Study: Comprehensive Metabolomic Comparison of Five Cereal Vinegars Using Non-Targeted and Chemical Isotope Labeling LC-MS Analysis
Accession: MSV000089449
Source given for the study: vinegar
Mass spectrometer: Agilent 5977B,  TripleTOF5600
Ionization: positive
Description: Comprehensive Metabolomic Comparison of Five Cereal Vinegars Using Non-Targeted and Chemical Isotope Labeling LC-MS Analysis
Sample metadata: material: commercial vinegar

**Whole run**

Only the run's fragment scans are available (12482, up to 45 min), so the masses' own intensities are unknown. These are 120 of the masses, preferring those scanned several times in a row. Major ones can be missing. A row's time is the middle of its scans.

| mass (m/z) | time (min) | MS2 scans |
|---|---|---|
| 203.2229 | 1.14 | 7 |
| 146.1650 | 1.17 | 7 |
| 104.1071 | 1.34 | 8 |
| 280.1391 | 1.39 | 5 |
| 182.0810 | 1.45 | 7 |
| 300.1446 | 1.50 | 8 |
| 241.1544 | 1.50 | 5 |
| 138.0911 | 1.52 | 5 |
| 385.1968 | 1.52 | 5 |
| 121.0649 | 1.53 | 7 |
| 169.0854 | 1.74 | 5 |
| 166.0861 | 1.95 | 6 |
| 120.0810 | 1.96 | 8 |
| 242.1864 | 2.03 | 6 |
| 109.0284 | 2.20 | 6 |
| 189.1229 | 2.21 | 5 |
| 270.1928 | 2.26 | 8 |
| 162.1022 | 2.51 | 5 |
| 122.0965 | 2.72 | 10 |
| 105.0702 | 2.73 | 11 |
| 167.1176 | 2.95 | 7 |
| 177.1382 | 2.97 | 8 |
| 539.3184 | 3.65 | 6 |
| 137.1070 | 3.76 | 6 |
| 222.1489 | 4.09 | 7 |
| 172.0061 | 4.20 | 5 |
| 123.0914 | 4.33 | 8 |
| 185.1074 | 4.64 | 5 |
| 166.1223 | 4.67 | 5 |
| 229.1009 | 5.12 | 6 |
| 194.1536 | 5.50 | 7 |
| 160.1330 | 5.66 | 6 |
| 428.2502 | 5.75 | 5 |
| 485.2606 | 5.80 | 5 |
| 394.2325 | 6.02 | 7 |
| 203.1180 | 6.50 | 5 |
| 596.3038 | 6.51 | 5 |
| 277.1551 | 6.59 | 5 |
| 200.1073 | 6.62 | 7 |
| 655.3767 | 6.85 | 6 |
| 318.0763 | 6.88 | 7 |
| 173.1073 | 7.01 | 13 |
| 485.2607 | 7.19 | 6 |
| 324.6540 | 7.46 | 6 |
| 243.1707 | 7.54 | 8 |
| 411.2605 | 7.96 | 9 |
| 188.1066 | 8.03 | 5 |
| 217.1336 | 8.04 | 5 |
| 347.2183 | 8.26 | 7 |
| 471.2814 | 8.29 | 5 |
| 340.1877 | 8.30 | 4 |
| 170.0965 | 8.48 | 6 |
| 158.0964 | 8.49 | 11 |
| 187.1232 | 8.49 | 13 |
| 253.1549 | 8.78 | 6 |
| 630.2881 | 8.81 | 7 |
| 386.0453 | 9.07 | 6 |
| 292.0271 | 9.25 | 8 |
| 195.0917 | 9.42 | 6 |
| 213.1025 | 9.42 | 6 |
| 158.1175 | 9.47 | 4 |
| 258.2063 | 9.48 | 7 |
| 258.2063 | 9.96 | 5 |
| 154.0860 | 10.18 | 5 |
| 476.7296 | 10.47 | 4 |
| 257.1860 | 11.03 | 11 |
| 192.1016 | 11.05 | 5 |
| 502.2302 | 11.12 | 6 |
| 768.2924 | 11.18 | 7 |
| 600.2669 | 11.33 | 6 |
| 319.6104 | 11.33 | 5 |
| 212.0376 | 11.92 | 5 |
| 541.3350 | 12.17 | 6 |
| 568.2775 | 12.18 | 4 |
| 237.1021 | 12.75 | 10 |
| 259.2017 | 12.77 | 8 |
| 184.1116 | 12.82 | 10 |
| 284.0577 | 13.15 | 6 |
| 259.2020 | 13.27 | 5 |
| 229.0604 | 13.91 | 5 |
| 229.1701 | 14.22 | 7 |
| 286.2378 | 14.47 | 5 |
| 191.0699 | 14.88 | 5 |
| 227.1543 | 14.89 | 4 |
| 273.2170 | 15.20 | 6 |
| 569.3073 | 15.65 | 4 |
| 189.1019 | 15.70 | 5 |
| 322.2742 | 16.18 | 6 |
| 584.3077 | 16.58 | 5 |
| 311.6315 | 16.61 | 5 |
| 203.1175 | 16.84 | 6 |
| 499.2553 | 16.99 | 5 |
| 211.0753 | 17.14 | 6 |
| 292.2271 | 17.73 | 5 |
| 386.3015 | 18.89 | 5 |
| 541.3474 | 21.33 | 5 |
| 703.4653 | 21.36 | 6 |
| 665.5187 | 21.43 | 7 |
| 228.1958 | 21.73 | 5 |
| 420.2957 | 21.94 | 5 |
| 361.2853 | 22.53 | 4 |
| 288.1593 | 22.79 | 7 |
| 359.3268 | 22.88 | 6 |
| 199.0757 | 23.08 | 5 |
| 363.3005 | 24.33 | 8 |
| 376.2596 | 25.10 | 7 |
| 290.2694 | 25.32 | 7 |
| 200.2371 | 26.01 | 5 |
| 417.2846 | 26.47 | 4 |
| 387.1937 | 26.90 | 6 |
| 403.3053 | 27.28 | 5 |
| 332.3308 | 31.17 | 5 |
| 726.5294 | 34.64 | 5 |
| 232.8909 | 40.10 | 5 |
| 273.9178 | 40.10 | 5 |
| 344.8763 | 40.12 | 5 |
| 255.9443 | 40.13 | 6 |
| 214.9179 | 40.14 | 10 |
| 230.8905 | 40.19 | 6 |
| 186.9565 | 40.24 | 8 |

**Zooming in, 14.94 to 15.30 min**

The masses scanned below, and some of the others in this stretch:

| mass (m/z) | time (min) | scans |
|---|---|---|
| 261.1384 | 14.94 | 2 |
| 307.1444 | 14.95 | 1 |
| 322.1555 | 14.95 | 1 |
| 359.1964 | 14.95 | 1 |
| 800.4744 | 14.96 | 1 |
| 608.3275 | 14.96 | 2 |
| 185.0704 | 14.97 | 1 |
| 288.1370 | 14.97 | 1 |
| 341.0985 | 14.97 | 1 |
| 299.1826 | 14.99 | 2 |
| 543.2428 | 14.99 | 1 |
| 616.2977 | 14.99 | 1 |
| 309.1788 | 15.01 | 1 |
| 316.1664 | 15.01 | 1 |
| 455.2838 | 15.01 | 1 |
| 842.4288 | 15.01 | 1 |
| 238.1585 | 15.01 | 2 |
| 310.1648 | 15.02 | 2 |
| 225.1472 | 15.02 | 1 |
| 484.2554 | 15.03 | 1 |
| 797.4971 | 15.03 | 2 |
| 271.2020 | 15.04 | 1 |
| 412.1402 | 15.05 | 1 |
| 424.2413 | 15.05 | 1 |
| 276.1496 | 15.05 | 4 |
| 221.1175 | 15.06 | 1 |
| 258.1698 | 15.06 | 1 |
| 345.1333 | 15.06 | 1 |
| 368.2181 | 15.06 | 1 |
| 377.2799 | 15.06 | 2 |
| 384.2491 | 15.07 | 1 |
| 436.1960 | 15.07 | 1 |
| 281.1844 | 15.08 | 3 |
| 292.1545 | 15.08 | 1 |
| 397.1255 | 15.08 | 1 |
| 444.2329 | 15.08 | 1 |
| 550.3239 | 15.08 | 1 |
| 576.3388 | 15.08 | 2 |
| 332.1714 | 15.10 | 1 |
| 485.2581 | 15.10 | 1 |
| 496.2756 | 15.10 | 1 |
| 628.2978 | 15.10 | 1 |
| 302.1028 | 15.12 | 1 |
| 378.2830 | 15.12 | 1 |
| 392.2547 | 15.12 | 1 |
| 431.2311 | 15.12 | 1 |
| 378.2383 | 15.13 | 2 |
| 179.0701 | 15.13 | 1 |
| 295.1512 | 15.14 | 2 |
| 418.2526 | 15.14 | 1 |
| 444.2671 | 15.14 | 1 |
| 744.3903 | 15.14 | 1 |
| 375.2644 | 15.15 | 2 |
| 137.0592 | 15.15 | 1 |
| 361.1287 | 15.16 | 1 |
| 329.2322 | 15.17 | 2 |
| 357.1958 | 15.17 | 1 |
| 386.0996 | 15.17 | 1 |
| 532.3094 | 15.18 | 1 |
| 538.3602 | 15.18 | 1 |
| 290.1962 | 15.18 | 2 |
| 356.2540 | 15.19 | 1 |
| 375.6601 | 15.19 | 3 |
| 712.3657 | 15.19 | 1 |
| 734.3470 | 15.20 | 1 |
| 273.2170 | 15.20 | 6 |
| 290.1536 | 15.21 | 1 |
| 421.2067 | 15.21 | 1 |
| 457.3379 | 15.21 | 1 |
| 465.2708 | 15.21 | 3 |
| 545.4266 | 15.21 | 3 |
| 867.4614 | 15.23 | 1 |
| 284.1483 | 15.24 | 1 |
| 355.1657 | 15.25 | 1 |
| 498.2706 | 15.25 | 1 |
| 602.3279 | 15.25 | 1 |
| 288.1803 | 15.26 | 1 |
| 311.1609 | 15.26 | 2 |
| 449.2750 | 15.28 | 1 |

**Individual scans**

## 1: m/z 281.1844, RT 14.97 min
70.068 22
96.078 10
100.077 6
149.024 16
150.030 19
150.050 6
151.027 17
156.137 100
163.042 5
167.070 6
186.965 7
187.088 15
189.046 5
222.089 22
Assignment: Best ion formula, uncertain: C15H25N2O3+. A better scan would help confirm this.

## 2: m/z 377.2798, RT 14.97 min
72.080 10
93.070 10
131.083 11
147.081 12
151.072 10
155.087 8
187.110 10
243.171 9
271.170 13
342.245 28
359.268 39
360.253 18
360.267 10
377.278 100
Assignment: Fragments: 360.253 C22H34NO3+, 359.268 C22H35N2O2+, 342.245 C22H32NO2+, 147.081 C10H11O+. Composition C22H37N2O3+; not identified further.

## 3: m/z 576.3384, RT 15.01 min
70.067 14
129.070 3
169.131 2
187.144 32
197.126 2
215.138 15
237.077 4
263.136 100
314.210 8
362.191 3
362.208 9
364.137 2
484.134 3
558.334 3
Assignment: C29H46N5O7+; most likely C29H45N5O7 as [M+H]+. No structure assigned. A better scan would help confirm this.

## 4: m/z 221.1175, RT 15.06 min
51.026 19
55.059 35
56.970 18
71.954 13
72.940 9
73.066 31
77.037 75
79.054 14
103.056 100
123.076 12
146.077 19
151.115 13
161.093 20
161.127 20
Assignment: Low-mass fragments fit 79.054 C6H7+, 73.066 C4H9O+. Formula: undetermined. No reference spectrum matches.

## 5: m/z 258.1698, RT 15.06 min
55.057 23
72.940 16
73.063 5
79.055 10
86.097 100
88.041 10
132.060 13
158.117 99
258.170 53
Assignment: Low-mass fragments fit 88.041 C3H6NO2+, 86.097 C5H12N+, 79.055 C6H7+. Possible markers: 86.097 (leucine or isoleucine immonium). Formula: undetermined. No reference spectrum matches.

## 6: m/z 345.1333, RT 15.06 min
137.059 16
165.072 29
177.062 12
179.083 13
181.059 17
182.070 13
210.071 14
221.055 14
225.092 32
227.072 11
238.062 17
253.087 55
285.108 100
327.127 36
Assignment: Neutral losses: C6H12O6 to 165.072. Composition C19H21O6+; not identified further. A better scan would help confirm this. Much of the strong signal is not assigned to this ion.

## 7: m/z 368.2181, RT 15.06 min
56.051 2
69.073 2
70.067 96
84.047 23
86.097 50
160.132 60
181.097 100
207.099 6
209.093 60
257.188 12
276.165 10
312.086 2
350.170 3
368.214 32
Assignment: Peaks explained: 209.093 C10H13N2O3+, 181.097 C9H13N2O2+. C18H30N3O5+; most likely C18H29N3O5 as [M+H]+. No structure assigned.

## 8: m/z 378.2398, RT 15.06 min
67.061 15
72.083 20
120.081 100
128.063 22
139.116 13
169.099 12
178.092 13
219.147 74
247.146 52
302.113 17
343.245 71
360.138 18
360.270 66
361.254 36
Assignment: Low-mass fragments fit 120.081 C8H10N+. Possible markers: 120.081 (phenylalanine immonium). Formula: undetermined. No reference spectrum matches.

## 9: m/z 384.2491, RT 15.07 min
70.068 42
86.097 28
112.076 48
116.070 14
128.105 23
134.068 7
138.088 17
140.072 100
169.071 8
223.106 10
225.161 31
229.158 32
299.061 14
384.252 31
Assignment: Composition C19H34N3O5+; not identified further. A better scan would help confirm this.

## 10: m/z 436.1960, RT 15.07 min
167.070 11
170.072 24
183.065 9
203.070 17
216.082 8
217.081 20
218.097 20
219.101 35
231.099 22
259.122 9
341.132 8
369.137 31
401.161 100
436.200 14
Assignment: Fragments: 401.161 C22H25O7+, 369.137 C21H21O6+, 219.101 C13H15O3+. Composition C22H30NO8+; not identified further.

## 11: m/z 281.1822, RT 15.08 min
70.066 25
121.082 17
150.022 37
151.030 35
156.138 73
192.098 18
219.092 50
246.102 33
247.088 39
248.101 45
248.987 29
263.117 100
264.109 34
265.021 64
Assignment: Low-mass fragments fit 70.066 C4H8N+. Possible markers: 70.066 (proline immonium). Formula: undetermined. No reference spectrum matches.

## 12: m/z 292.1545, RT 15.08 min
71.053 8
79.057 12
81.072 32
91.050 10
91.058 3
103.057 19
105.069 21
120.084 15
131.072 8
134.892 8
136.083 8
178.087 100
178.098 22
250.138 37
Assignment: Peaks explained: 178.087 C10H12NO2+, 105.069 C8H9+. C16H22NO4+; most likely C16H21NO4 as [M+H]+. No structure assigned.

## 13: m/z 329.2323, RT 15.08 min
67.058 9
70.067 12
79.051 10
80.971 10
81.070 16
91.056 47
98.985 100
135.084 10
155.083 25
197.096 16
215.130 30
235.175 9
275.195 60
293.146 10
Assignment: Low-mass fragments fit 81.070 C6H9+. Formula: undetermined. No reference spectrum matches.

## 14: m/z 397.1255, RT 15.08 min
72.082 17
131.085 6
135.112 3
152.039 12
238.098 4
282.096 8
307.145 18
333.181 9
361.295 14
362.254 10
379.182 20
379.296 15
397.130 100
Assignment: Low-mass fragments fit 135.112 C5H15N2O2+, 72.082 C4H10N+. Formula: undetermined. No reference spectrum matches.

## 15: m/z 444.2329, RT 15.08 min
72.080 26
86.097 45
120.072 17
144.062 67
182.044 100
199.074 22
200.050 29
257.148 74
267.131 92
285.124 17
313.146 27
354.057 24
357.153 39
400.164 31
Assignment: Low-mass fragments fit 86.097 C5H12N+, 72.080 C4H10N+. Possible markers: 86.097 (leucine or isoleucine immonium). Formula: undetermined. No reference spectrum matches.

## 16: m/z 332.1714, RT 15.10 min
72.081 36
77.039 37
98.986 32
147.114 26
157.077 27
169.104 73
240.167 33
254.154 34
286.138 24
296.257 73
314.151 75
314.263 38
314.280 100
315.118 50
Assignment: Low-mass fragments fit 77.039 C6H5+, 72.081 C4H10N+. Formula: undetermined. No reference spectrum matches.

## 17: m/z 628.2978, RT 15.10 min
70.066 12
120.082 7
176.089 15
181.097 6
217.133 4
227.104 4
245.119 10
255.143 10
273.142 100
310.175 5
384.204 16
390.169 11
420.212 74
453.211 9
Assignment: Low-mass fragments fit 120.082 C8H10N+, 70.066 C4H8N+. Formula: undetermined. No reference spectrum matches.

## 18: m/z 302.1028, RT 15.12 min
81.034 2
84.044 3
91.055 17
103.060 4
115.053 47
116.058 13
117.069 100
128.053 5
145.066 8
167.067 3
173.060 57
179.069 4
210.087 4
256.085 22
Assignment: Neutral losses: C5H7NO3 to 173.060. Low-mass fragments fit 91.055 C7H7+. Possible markers: 91.055 (benzyl or tropylium). Formula: undetermined. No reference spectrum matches.

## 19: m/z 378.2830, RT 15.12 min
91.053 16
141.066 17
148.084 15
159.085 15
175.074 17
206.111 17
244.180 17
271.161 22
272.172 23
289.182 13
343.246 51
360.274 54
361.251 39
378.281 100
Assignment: Neutral losses: H2O to 360.274, H2O + NH3 to 343.246. Low-mass fragments fit 141.066 C6H9N2O2+. Formula: undetermined. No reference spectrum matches.

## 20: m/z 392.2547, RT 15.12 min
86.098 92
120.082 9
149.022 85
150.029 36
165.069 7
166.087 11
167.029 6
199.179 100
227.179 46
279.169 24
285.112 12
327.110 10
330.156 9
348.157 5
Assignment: Best ion formula, uncertain: C21H34N3O4+. A better scan would help confirm this.

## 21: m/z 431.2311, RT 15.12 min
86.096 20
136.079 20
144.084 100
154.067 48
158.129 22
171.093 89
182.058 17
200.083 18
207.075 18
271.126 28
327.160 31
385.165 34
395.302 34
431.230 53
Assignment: Low-mass fragments fit 158.129 C7H16N3O+, 86.096 C5H12N+. Possible markers: 86.096 (leucine or isoleucine immonium). Formula: undetermined. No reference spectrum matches.

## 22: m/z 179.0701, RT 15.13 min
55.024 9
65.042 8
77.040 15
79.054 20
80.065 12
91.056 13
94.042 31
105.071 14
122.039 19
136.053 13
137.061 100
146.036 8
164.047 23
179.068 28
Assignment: Peaks explained: 137.061 C8H9O2+, 105.071 C8H9+, 79.054 C6H7+, 77.040 C6H5+. C10H11O3+; most likely C10H10O3 as [M+H]+. No structure assigned.

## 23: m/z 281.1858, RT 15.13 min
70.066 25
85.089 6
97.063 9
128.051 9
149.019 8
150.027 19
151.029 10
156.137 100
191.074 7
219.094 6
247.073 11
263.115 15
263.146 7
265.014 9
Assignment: Assigned ions: 128.051 C9H6N+, 70.066 C4H8N+. C15H25N2O3+; most likely C15H24N2O3 as [M+H]+. No structure assigned.

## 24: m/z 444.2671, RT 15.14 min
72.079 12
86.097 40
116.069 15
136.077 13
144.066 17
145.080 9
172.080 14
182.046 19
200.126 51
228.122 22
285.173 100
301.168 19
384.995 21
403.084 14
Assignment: Low-mass fragments fit 144.066 C6H10NO3+, 136.077 C8H10NO+, 86.097 C5H12N+. Possible markers: 86.097 (leucine or isoleucine immonium). Formula: undetermined. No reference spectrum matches.

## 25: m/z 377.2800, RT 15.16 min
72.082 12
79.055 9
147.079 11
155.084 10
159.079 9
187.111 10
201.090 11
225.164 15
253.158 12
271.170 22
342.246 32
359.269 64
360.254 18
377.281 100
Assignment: Neutral losses: NH3 to 360.254, H2O to 359.269. Best ion formula, uncertain: C22H37N2O3+. A better scan would help confirm this.

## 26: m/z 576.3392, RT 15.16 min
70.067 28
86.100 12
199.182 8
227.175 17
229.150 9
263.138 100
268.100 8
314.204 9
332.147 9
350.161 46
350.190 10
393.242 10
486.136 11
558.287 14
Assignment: C29H46N5O7+; most likely C29H45N5O7 as [M+H]+. No structure assigned. A better scan would help confirm this.

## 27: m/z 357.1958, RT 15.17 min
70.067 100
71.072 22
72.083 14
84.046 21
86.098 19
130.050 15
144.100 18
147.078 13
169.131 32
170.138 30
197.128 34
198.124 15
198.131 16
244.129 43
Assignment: Low-mass fragments fit 130.050 C5H8NO3+. Formula: undetermined. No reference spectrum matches.

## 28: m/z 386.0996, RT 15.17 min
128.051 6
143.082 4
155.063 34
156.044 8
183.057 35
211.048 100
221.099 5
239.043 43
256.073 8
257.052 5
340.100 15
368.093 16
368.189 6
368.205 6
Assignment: Assigned product ions: 368.093 C16H19NO7P+, 256.073 C11H15NO4P+, 156.044 C10H6NO+. Ion C16H21NO8P+; neutral C16H20NO8P, RDBE 8; structure open.

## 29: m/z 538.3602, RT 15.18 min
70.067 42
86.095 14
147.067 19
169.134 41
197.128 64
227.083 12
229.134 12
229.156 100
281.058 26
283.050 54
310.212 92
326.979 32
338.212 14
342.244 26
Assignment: Assigned product ions: 342.244 C22H32NO2+, 310.212 C16H28N3O3+, 281.058 C15H9N2O4+, 229.156 C11H21N2O3+, 229.134 C14H17N2O+, 169.134 C9H17N2O+. Best ion formula, uncertain: C27H48N5O6+.
Candidates for C27H47N5O6 [M+H]+, with the chance of each: CCC(C)C(NC(=O)C1CCCN1C(=O)C(CC(C)C)NC(=O)C(NC(=O)C1CCCN1)C(C)C)C(=O)O (in silico) (8%) | CCC(C)C(NC(=O)C(NC(=O)C1CCCN1)C(C)C)C(=O)NC(CC(C)C)C(=O)N1CCCC1C(=O)O (in silico) (3%) | not listed (89%)

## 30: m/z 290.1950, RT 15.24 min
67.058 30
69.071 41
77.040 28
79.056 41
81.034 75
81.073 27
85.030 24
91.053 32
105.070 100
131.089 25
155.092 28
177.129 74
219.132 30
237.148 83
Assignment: Low-mass fragments fit 105.070 C8H9+, 81.034 C5H5O+, 69.071 C5H9+. Tentative formulas, best first: C14H28NO5+ 0.17. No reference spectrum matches.

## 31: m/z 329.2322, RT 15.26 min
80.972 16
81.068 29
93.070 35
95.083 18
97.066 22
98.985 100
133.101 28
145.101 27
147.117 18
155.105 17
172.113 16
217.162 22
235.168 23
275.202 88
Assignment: Neutral losses: 3 H2O to 275.202. Peaks explained: 275.202 C18H27O2+, 145.101 C11H13+, 133.101 C10H13+, 93.070 C7H9+. Best ion formula, uncertain: C18H33O5+.

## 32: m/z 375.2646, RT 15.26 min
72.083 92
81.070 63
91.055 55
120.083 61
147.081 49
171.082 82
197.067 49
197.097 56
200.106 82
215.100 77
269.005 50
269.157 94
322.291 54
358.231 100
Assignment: Low-mass fragments fit 91.055 C7H7+, 81.070 C6H9+. Possible markers: 91.055 (benzyl or tropylium). Formula: undetermined. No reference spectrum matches.

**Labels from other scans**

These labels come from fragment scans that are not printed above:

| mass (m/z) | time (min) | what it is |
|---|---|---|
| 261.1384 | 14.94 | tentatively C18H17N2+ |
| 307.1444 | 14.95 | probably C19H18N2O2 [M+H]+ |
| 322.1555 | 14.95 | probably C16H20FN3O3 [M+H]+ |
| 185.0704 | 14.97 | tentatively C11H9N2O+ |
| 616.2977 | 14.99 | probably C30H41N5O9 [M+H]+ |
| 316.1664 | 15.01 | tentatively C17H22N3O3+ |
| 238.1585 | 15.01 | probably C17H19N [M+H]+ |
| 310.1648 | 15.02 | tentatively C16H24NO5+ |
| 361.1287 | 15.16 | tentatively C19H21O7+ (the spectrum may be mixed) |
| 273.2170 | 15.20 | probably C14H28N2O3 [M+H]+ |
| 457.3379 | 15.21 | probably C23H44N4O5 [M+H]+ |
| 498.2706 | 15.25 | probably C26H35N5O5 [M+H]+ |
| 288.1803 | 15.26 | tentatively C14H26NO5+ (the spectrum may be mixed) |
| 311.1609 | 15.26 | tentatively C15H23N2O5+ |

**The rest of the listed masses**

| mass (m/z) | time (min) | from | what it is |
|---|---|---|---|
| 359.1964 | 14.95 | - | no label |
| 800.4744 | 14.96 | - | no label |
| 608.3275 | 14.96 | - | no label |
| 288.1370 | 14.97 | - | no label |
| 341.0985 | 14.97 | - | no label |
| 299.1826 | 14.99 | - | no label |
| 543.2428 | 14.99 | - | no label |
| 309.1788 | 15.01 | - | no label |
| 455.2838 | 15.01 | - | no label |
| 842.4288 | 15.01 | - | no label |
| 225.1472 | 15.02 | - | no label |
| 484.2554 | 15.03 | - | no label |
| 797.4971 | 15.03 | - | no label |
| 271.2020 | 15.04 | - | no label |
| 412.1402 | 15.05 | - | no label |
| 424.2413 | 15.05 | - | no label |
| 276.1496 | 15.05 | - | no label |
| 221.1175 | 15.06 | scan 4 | no label |
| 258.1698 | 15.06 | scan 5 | no label |
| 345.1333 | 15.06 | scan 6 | probably C19H21O6+ (the spectrum may be mixed) |
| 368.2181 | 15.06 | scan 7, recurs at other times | probably C18H29N3O5 [M+H]+ (perhaps background, or a peak's tail) |
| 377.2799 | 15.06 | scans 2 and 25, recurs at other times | C22H37N2O3+ (perhaps background, or a peak's tail) |
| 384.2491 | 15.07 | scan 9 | probably C19H34N3O5+ |
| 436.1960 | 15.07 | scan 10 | C22H30NO8+ |
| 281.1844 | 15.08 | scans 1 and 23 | probably C15H24N2O3 [M+H]+ |
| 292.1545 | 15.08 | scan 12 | probably C16H21NO4 [M+H]+ |
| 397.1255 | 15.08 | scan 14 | no label |
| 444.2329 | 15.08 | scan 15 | no label |
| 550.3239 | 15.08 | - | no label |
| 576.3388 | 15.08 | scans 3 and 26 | probably C29H45N5O7 [M+H]+ |
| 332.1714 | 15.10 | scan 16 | no label |
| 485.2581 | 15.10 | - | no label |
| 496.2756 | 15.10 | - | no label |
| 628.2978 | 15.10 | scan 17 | no label |
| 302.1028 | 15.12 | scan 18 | no label |
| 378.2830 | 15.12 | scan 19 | no label |
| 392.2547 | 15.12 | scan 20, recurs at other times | tentatively C21H34N3O4+ (perhaps background, or a peak's tail) |
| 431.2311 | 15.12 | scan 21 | no label |
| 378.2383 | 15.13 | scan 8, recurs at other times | no label (perhaps background, or a peak's tail) |
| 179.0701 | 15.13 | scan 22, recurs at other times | probably C10H10O3 [M+H]+ (perhaps background, or a peak's tail) |
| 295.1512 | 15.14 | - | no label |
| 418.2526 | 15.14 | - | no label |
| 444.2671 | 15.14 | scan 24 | no label |
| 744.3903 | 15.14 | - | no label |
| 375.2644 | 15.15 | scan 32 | no label |
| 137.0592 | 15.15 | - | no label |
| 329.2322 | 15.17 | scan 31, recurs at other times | tentatively C18H33O5+ (perhaps background, or a peak's tail) |
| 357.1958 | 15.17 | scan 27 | no label |
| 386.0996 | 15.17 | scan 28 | C16H21NO8P+ |
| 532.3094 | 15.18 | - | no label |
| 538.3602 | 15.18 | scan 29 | tentatively C27H48N5O6+ |
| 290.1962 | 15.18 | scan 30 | no label |
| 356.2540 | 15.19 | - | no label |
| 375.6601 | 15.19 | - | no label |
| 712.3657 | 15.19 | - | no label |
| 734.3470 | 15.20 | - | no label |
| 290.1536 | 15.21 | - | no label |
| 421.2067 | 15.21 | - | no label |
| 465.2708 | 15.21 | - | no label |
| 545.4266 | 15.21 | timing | probably [2M+H]+ of the molecule that gives 273.2170 (C14H28N2O3) |
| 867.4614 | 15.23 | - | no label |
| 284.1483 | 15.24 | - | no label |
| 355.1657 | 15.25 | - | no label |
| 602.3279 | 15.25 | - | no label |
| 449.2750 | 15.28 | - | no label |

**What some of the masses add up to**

- At 15.20 min, 2 masses probably come from one molecule, C14H28N2O3: 273.2170 [M+H]+ and 545.4266 [2M+H]+.